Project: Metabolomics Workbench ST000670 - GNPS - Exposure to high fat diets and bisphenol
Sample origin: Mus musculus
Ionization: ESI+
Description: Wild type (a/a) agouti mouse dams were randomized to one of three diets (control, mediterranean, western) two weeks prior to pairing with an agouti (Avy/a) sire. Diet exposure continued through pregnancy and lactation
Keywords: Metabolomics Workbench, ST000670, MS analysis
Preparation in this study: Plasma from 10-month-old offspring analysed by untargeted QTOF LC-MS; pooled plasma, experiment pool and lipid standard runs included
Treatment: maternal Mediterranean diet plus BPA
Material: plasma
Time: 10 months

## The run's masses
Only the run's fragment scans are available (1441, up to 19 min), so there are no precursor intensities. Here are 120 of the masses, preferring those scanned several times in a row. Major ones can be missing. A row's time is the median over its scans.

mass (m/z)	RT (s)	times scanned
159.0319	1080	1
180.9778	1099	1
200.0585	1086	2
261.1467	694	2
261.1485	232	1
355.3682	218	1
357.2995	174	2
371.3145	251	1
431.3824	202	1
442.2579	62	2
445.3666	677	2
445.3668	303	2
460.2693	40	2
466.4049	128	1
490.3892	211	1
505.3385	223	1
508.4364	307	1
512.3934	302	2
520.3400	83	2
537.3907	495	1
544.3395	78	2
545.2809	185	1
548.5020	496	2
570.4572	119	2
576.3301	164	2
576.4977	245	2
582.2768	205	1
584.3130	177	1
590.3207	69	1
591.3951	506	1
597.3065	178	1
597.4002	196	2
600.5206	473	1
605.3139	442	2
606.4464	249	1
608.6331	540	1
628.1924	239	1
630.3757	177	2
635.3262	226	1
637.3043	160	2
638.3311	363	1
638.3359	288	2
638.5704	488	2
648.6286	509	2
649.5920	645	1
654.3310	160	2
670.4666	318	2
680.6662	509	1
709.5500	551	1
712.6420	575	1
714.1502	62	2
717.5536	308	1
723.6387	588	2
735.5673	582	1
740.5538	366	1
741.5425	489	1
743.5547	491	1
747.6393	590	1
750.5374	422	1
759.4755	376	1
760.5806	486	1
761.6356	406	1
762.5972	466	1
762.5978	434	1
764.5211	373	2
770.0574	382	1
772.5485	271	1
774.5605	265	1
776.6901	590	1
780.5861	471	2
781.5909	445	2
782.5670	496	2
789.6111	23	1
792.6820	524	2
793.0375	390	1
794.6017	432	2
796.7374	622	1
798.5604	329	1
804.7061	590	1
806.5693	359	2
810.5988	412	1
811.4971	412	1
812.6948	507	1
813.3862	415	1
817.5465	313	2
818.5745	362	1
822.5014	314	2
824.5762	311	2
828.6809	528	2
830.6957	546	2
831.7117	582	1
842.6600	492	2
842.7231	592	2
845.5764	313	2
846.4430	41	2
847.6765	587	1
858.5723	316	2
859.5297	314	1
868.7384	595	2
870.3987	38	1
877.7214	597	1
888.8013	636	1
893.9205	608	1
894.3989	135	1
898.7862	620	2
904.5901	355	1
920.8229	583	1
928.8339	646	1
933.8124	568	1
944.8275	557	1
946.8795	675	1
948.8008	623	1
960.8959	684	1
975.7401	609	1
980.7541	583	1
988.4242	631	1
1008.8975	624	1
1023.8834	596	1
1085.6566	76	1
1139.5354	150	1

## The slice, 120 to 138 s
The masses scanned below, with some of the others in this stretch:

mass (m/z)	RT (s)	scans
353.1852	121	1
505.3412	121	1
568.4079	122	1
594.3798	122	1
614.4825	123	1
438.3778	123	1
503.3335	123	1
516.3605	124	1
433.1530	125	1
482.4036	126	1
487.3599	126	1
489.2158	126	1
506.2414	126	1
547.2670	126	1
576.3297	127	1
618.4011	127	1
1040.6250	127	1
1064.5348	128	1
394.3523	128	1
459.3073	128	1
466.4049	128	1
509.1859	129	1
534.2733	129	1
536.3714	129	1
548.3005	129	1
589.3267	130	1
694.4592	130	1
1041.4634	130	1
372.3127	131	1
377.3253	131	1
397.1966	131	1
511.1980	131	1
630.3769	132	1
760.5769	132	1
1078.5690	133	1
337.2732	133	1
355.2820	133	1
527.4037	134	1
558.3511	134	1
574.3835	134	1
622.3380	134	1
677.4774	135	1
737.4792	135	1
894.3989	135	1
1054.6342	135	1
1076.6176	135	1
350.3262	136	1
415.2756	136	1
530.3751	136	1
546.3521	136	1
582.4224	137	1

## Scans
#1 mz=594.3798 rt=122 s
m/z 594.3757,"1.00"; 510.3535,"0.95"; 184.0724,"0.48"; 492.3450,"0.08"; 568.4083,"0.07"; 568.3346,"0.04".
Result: Tentatively the lipid PC 21:1;O (C29H56NO9P, [M+H]+).
Fragment ions:
  m/z 184.0724 C5H15NO4P+
  m/z 492.3450 C25H51NO6P+
  m/z 510.3535 C25H53NO7P+
  m/z 594.3757 C29H57NO9P+ precursor

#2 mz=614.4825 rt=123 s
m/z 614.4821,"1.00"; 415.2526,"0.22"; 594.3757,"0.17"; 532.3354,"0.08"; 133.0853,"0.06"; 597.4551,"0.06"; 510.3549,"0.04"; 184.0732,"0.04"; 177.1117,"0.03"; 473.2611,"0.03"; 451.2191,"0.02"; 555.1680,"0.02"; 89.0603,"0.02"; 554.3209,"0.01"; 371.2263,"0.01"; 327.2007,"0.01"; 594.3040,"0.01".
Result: Ion C31H68NO10+, likely [M+NH4]+ of C31H64O10; structure open.
Possible structures for C31H64O10 [M+NH4]+ (probability):
  CCCCCCCCCCCCCOCCOCCOCCOCCOCCOCCOCCOCCOCCO: 17%
  CC(C)CCCCCCCCCCOCCOCCOCCOCCOCCOCCOCCOCCOCCO: 7%
  CCCCCCCCCCCC(C)OCCOCCOCCOCCOCCOCCOCCOCCOCCO (in silico): 6%
  not listed: 70%
Fragment ions:
  m/z 89.0603 C4H9O2+
  m/z 133.0853 C6H13O3+
  m/z 177.1117 C8H17O4+
  m/z 327.2007 C14H31O8+
  m/z 371.2263 C16H35O9+
  m/z 415.2526 C18H39O10+
  m/z 597.4551 C31H65O10+
  m/z 614.4821 C31H68NO10+ precursor

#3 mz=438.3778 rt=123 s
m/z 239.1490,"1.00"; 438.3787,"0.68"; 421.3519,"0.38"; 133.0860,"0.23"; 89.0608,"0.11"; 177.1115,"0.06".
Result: Ion C23H52NO6+, likely [M+NH4]+ of C23H48O6; structure open.
Possible structures for C23H48O6 [M+NH4]+ (probability):
  2-[2-[2-[2-(2-tridecoxyethoxy)ethoxy]ethoxy]ethoxy]ethanol, CCCCCCCCCCCCCOCCOCCOCCOCCOCCO: 20%
  CCCCCCCCCCCC(C)OCCOCCOCCOCCOCCO (in silico): 8%
  CC(C)CC(C)CCCC(C)CCOCCOCCOCCOCCOCCO: 3%
  not listed: 69%
Fragment ions:
  m/z 239.1490 C10H23O6+
  m/z 421.3519 C23H49O6+
  m/z 438.3787 C23H52NO6+ precursor

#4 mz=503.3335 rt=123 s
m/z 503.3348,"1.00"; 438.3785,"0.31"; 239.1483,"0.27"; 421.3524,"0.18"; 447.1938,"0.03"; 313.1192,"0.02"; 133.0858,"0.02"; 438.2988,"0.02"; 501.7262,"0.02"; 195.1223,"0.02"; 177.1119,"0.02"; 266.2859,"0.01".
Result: Ion C25H52KO7+, likely [M+K]+ of C25H52O7; structure open. Another ion of the same compound would help confirm this.
Fragment ions:
  m/z 195.1223 C8H19O5+
  m/z 239.1483 C10H23O6+
  m/z 421.3524 C23H49O6+
  m/z 503.3348 C25H52KO7+ precursor

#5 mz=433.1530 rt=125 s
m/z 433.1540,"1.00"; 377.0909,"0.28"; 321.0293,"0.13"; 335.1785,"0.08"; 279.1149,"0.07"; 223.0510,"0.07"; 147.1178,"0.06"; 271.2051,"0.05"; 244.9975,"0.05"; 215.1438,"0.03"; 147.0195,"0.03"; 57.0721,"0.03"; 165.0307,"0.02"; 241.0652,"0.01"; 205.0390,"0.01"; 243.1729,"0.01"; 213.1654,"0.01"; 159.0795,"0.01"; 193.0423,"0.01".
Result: Candidate ion formulas, none certain: C24H27NaO4P+ 0.09. Mass differences fit C4H8 to 377.0909, H3PO4 to 335.1785. Fragments with one fitting formula: 147.1178 C11H15+.

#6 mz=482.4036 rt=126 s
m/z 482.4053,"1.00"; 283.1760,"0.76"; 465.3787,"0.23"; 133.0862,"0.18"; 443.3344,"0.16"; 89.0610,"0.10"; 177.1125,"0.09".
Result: Elutes with scan 4, and the two masses fit one molecule, C25H52O7, as [M+K]+ there and [M+NH4]+ here. The ion is then C25H56NO7+.
Possible structures for C25H52O7 [M+NH4]+ (probability):
  CCCCCCCCCCCCCOCCOCCOCCOCCOCCOCCO: 22%
  CCCCCCCCCCCC(C)OCCOCCOCCOCCOCCOCCO (in silico): 10%
  not listed: 68%
Fragment ions:
  m/z 283.1760 C12H27O7+
  m/z 465.3787 C25H53O7+
  m/z 482.4053 C25H56NO7+ precursor

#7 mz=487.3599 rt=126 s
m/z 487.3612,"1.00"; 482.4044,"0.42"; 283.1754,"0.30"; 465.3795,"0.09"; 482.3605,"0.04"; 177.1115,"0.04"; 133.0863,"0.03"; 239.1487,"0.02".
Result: Appears at about the same time as scan 4, and the two masses fit one molecule, C25H52O7, as [M+K]+ there and [M+Na]+ here. So this ion is probably C25H52NaO7+.

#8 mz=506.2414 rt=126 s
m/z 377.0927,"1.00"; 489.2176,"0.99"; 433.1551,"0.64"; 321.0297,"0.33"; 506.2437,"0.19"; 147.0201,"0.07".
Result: Ion C23H42NO7P2+, likely [M+NH4]+ of C23H38O7P2; structure open.
Possible structures for C23H38O7P2 [M+NH4]+ (probability):
  CC(C)(C)c1cc(C(C)(C)C)c(OP2OCC3(CO2)COP(=O)(O)OC3)c(C(C)(C)C)c1 (in silico): 18%
  not listed: 82%
Fragment ions:
  m/z 147.0201 C5H8O3P+
  m/z 321.0297 C11H15O7P2+
  m/z 377.0927 C15H23O7P2+
  m/z 433.1551 C19H31O7P2+
  m/z 489.2176 C23H39O7P2+
  m/z 506.2437 C23H42NO7P2+ precursor

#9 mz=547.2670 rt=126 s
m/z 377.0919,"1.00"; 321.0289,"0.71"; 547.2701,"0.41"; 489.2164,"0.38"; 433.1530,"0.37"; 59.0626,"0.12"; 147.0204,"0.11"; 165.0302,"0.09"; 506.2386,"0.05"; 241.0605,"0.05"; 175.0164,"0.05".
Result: Tentative composition C25H45N2O7P2+. Another ion of the same compound would help confirm this.
Fragment ions:
  m/z 147.0204 C5H8O3P+
  m/z 175.0164 C6H8O4P+
  m/z 241.0605 C13H9N2O3+
  m/z 321.0289 C11H15O7P2+
  m/z 377.0919 C15H23O7P2+
  m/z 433.1530 C19H31O7P2+
  m/z 489.2164 C23H39O7P2+
  m/z 547.2701 C25H45N2O7P2+ precursor

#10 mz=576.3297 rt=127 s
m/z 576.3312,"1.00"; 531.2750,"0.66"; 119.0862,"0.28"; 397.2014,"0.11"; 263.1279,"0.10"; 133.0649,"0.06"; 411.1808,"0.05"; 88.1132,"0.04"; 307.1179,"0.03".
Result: Candidate ion formulas, none certain: C28H51NO9P+ 0.32. Mass differences fit C2H7N to 531.2750. Fragments with one fitting formula: 119.0862 C9H11+, 88.1132 C5H14N+.

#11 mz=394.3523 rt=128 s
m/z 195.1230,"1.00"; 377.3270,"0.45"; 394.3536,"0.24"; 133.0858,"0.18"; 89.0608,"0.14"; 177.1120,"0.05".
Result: Ion C21H48NO5+, likely [M+NH4]+ of C21H44O5; structure open.
Possible structures for C21H44O5 [M+NH4]+ (probability):
  2-[2-[2-(2-tridecoxyethoxy)ethoxy]ethoxy]ethanol, CCCCCCCCCCCCCOCCOCCOCCOCCO: 26%
  2-[2-[2-[2-(11-methyldodecoxy)ethoxy]ethoxy]ethoxy]ethanol, CC(C)CCCCCCCCCCOCCOCCOCCOCCO: 3%
  not listed: 71%
Fragment ions:
  m/z 195.1230 C8H19O5+
  m/z 377.3270 C21H45O5+
  m/z 394.3536 C21H48NO5+ precursor

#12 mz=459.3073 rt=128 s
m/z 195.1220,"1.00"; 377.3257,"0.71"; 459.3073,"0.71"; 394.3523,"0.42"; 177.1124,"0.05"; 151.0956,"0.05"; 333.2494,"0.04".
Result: Tentative composition C23H48KO6+. Another ion of the same compound would help confirm this.
Fragment ions:
  m/z 151.0956 C6H15O4+
  m/z 195.1220 C8H19O5+
  m/z 377.3257 C21H45O5+
  m/z 459.3073 C23H48KO6+ precursor

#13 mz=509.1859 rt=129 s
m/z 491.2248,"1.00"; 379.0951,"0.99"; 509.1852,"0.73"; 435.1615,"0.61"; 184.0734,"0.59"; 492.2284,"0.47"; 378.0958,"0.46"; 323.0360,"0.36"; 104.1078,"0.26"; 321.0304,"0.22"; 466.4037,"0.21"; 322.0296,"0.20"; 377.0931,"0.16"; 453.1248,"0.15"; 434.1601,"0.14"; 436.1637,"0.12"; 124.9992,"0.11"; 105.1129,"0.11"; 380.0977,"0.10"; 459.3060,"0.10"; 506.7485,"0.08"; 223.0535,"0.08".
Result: Mass differences fit C4H8 to 453.1248. Fragments with one fitting formula: 104.1078 C5H14NO+. Possible markers: 104.1078 (choline).

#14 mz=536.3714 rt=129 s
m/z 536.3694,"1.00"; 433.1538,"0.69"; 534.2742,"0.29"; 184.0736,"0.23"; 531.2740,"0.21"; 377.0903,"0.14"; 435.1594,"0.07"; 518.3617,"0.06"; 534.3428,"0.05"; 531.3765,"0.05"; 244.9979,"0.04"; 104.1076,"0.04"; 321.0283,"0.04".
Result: lysophosphatidylcholine; LPC 19:1; C27H54NO7P; [M+H]+. The chain is known only by its carbons and double bonds.
Fragment ions:
  m/z 104.1076 C5H14NO+
  m/z 184.0736 C5H15NO4P+
  m/z 518.3617 C27H53NO6P+
  m/z 536.3694 C27H55NO7P+ precursor

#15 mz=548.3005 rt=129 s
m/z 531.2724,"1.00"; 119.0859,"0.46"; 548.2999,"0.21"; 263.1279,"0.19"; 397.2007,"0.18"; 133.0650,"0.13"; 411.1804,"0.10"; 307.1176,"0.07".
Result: Ion C33H42NO6+, likely [M+NH4]+ of C33H38O6; structure open.
Fragment ions:
  m/z 119.0859 C9H11+
  m/z 133.0650 C9H9O+
  m/z 263.1279 C15H19O4+
  m/z 307.1176 C16H19O6+
  m/z 397.2007 C24H29O5+
  m/z 411.1804 C24H27O6+
  m/z 531.2724 C33H39O6+
  m/z 548.2999 C33H42NO6+ precursor

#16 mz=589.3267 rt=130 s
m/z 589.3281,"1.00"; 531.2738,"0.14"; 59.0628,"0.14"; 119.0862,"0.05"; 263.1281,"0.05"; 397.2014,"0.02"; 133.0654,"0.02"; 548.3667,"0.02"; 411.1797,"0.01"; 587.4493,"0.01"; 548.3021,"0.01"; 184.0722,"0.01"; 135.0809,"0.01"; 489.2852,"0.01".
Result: Tentative composition C35H45N2O6+. Another ion of the same compound would help confirm this.
Fragment ions:
  m/z 119.0862 C9H11+
  m/z 133.0654 C9H9O+
  m/z 135.0809 C9H11O+
  m/z 263.1281 C15H19O4+
  m/z 397.2014 C24H29O5+
  m/z 411.1797 C24H27O6+
  m/z 531.2738 C33H39O6+
  m/z 548.3021 C33H42NO6+
  m/z 589.3281 C35H45N2O6+ precursor

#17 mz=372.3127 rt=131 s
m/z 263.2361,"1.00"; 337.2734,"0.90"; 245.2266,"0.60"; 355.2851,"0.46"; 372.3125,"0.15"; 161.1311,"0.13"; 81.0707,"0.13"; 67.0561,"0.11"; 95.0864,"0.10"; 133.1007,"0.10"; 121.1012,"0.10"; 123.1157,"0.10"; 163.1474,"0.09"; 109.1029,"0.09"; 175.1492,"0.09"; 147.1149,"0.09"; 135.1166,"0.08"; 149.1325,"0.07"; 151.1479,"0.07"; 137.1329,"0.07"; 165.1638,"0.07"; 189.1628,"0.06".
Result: Tentative: MG 18:2 (C21H38O4, [M+NH4]+).
Fragment ions:
  m/z 81.0707 C6H9+
  m/z 95.0864 C7H11+
  m/z 121.1012 C9H13+
  m/z 133.1007 C10H13+
  m/z 135.1166 C10H15+
  m/z 137.1329 C10H17+
  m/z 149.1325 C11H17+
  m/z 151.1479 C11H19+
  m/z 163.1474 C12H19+
  m/z 165.1638 C12H21+
  m/z 175.1492 C13H19+
  m/z 189.1628 C14H21+
  m/z 245.2266 C18H29+
  m/z 263.2361 C18H31O+
  m/z 337.2734 C21H37O3+
  m/z 372.3125 C21H42NO4+ precursor

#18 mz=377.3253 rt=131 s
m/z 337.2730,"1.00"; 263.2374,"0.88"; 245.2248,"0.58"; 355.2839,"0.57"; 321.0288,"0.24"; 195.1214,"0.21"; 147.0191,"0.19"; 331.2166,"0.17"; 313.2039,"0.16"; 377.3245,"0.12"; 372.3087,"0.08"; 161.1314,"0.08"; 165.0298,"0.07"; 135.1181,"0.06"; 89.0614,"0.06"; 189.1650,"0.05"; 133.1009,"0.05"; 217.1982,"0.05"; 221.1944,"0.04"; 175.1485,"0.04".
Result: Comes out with scan 11, and the two masses fit one molecule, C21H44O5, as [M+NH4]+ there and [M+H]+ here. That would make the ion C21H45O5+.

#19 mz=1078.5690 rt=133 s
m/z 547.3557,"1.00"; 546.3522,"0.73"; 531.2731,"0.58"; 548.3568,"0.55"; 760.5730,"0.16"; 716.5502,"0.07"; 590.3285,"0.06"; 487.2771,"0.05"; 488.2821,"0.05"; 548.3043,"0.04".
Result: Comes out with scan 15, and together they fit one molecule, C33H38O6, as [M+NH4]+ there and [2M+NH4]+ here. The ion is then C66H80NO12+.

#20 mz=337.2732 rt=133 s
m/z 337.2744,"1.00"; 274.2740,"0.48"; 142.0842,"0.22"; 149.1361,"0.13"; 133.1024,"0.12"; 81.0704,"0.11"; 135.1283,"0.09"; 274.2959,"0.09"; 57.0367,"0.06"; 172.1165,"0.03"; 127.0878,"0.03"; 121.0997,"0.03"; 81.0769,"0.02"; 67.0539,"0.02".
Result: Appears at about the same time as scan 17, and together they fit one molecule, C21H38O4, as [M+NH4]+ there and [M+H-H2O]+ here. The ion is then C21H37O3+.

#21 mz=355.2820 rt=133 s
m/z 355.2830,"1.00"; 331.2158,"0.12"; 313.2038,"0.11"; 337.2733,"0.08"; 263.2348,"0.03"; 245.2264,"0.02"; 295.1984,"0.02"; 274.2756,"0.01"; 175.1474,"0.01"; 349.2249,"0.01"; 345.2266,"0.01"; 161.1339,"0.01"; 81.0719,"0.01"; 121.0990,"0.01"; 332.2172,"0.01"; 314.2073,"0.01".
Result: Tentative composition C21H39O4+. The call may need more than this one scan.

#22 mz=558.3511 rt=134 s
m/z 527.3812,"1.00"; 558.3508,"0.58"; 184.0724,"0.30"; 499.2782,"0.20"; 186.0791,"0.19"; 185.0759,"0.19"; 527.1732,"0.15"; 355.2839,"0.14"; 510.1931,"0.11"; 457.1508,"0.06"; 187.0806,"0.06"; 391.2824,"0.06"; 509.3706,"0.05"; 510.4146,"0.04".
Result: Elutes with scan 14, and the two masses fit one molecule, C27H54NO7P, as [M+H]+ there and [M+Na]+ here. That would make the ion C27H54NNaO7P+.

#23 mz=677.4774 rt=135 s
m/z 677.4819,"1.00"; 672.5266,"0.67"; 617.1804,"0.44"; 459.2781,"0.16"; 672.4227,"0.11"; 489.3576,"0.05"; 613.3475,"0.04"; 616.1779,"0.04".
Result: Tentative composition C34H70NaO11+. Another ion of the same compound would help confirm this. Much of the strong signal is not assigned to this ion.

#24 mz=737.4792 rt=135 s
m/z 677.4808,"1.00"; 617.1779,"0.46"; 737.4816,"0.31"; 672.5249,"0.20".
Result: Tentative composition C36H74KO12+. Another ion of the same compound would help confirm this.

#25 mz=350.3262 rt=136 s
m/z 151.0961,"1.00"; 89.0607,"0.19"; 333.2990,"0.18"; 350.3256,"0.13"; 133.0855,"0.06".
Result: Tentatively 2-[2-(2-tridecoxyethoxy)ethoxy]ethanol, CCCCCCCCCCCCCOCCOCCOCCO or a related isomer (C19H40O4, [M+NH4]+). Likely class: Organooxygen compounds.
Fragment ions:
  m/z 151.0961 C6H15O4+
  m/z 333.2990 C19H41O4+
  m/z 350.3256 C19H44NO4+ precursor

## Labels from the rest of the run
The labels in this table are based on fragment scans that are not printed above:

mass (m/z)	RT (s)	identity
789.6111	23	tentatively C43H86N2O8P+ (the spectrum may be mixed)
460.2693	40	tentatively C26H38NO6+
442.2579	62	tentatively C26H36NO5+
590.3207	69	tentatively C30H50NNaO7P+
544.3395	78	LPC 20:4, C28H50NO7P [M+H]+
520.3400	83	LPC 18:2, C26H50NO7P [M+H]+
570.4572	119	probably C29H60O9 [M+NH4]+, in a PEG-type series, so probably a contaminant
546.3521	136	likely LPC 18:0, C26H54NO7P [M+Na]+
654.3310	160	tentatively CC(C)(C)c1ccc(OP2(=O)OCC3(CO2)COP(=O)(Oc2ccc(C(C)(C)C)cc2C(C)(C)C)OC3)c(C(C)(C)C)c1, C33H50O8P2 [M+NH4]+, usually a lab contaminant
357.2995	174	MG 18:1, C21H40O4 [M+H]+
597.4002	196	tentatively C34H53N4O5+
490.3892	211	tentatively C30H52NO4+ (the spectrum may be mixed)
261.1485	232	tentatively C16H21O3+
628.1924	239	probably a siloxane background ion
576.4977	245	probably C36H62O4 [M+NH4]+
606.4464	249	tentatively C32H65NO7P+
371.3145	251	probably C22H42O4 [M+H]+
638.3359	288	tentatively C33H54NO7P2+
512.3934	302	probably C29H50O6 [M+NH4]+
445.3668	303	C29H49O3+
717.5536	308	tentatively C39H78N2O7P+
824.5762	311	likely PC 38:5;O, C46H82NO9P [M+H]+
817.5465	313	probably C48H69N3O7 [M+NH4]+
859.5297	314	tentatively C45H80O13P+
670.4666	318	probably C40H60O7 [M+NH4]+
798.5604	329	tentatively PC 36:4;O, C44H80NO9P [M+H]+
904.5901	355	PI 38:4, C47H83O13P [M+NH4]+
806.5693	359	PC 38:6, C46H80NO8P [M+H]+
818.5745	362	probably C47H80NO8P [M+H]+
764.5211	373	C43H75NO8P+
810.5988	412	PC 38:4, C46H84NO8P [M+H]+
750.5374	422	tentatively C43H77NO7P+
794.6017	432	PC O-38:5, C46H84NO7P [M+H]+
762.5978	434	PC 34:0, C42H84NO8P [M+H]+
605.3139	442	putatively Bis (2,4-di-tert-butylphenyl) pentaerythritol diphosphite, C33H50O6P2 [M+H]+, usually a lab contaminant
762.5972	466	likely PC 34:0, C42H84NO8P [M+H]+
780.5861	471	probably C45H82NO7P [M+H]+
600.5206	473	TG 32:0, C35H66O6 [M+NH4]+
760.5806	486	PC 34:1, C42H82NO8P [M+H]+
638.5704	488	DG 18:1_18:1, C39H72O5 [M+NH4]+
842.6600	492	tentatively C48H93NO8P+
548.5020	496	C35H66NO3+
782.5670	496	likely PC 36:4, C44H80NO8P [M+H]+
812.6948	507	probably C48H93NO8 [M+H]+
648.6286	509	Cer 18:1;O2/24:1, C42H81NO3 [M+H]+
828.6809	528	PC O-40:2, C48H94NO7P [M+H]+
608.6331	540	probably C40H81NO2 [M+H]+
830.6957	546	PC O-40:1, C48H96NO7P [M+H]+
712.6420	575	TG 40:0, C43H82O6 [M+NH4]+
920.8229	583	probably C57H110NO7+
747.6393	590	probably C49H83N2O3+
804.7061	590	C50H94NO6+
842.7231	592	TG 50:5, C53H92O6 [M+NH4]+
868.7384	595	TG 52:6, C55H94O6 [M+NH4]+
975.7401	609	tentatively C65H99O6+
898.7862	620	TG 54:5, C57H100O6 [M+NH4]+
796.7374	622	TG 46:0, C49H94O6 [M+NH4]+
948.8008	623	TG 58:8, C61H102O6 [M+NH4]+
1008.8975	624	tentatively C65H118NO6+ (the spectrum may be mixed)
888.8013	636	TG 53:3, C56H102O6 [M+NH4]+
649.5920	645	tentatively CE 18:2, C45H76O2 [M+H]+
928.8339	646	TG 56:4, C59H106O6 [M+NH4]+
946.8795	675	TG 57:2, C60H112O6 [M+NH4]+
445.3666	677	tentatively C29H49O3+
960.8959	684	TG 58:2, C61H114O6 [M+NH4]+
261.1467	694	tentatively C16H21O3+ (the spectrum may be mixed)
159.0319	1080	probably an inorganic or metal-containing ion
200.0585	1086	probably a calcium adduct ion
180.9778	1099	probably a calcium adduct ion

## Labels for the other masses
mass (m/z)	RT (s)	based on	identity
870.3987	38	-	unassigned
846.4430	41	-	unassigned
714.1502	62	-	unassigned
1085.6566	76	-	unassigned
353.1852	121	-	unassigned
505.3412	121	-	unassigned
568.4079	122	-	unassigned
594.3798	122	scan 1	tentatively PC 21:1;O, C29H56NO9P [M+H]+
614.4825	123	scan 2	probably C31H64O10 [M+NH4]+, in a PEG-type series, so probably a contaminant
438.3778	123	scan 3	probably C23H48O6 [M+NH4]+, in a PEG-type series, so probably a contaminant
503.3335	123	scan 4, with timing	probably [M+K]+ of the molecule that gives 482.4036 (C25H52O7), in a PEG-type series, so probably a contaminant
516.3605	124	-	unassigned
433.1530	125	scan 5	unassigned
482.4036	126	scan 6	probably C25H52O7 [M+NH4]+, in a PEG-type series, so probably a contaminant
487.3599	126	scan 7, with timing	probably [M+Na]+ of the molecule that gives 482.4036 (C25H52O7), in a PEG-type series, so probably a contaminant
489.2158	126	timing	probably [M+H]+ of the molecule that gives 506.2414 (C23H38O7P2)
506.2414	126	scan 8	probably C23H38O7P2 [M+NH4]+
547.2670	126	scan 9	tentatively C25H45N2O7P2+
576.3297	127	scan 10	unassigned
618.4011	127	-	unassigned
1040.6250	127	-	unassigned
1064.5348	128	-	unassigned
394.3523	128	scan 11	probably C21H44O5 [M+NH4]+, in a PEG-type series, so probably a contaminant
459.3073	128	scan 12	tentatively C23H48KO6+
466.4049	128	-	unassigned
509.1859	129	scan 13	unassigned
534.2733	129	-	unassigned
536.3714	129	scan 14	LPC 19:1, C27H54NO7P [M+H]+
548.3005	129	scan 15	probably C33H38O6 [M+NH4]+
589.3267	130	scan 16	tentatively C35H45N2O6+
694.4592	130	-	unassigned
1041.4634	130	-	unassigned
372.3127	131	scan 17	tentatively MG 18:2 or an isomer, C21H38O4 [M+NH4]+
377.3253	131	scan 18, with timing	probably [M+H]+ of the molecule that gives 394.3523 (C21H44O5), in a PEG-type series, so probably a contaminant
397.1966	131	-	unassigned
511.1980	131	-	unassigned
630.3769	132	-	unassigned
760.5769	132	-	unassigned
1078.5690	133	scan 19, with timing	probably [2M+NH4]+ of the molecule that gives 548.3005 (C33H38O6)
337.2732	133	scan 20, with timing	probably [M+H-H2O]+ of the molecule that gives 372.3127 (tentatively MG 18:2 or an isomer)
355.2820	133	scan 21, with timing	tentatively C21H39O4+, though it may just be [M+Na]+ of the molecule that gives 350.3262 (tentatively 2-[2-(2-tridecoxyethoxy)ethoxy]ethanol or an isomer), usually a lab contaminant
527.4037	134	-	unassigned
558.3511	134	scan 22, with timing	probably [M+Na]+ of the molecule that gives 536.3714 (LPC 19:1)
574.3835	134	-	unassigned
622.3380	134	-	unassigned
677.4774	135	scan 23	tentatively C34H70NaO11+ (the spectrum may be mixed)
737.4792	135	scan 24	tentatively C36H74KO12+
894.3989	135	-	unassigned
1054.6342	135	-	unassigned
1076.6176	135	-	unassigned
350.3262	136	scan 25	tentatively 2-[2-(2-tridecoxyethoxy)ethoxy]ethanol or an isomer, C19H40O4 [M+NH4]+, usually a lab contaminant
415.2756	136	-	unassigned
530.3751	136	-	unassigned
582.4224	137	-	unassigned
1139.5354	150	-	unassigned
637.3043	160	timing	probably [M+H]+ of the molecule that gives 654.3310 (C33H50O8P2), usually a lab contaminant
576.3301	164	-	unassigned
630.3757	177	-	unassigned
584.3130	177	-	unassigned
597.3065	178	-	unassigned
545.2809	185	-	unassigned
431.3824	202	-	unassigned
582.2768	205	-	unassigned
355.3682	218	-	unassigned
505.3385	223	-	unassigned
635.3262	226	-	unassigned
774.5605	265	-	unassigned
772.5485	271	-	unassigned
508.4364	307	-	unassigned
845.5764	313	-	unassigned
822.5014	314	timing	probably [M+Na]+ of the molecule that gives 817.5465 (C48H69N3O7)
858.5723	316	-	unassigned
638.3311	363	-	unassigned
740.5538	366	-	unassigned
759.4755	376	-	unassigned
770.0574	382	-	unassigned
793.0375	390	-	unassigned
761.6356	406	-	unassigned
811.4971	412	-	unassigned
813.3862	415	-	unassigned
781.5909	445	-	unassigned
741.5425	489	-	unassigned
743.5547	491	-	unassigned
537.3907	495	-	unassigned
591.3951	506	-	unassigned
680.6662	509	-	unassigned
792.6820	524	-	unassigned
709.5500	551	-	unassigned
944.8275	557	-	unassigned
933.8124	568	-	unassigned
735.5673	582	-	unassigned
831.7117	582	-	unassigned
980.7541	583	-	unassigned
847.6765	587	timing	probably [M+Na]+ of the molecule that gives 842.7231 (TG 50:5)
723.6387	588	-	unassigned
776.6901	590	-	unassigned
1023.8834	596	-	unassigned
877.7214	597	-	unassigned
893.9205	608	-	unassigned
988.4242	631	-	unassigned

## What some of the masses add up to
- At 126 s, 3 masses probably come from one molecule, C25H52O7, in a PEG-type series, so probably a contaminant: 482.4036 [M+NH4]+, 487.3599 [M+Na]+ and 503.3335 [M+K]+.
- At 126 s, 2 masses probably come from one molecule, C23H38O7P2: 506.2414 [M+NH4]+ and 489.2158 [M+H]+.
- At 128 s, 2 masses probably come from one molecule, C21H44O5, in a PEG-type series, so probably a contaminant: 394.3523 [M+NH4]+ and 377.3253 [M+H]+.
- At 129 s, 2 masses probably come from one molecule, LPC 19:1 (C27H54NO7P): 536.3714 [M+H]+ and 558.3511 [M+Na]+.
- At 129 s, 2 masses probably come from one molecule, C33H38O6: 548.3005 [M+NH4]+ and 1078.5690 [2M+NH4]+.
- At 131 s, 2 masses probably come from one molecule, tentatively MG 18:2 or an isomer (C21H38O4): 372.3127 [M+NH4]+ and 337.2732 [M+H-H2O]+.
- At 160 s, 2 masses probably come from one molecule, tentatively CC(C)(C)c1ccc(OP2(=O)OCC3(CO2)COP(=O)(Oc2ccc(C(C)(C)C)cc2C(C)(C)C)OC3)c(C(C)(C)C)c1 (C33H50O8P2), usually a lab contaminant: 654.3310 [M+NH4]+ and 637.3043 [M+H]+.
- At 313 s, 2 masses probably come from one molecule, C48H69N3O7: 817.5465 [M+NH4]+ and 822.5014 [M+Na]+.
- At 592 s, 2 masses probably come from one molecule, TG 50:5 (C53H92O6): 842.7231 [M+NH4]+ and 847.6765 [M+Na]+.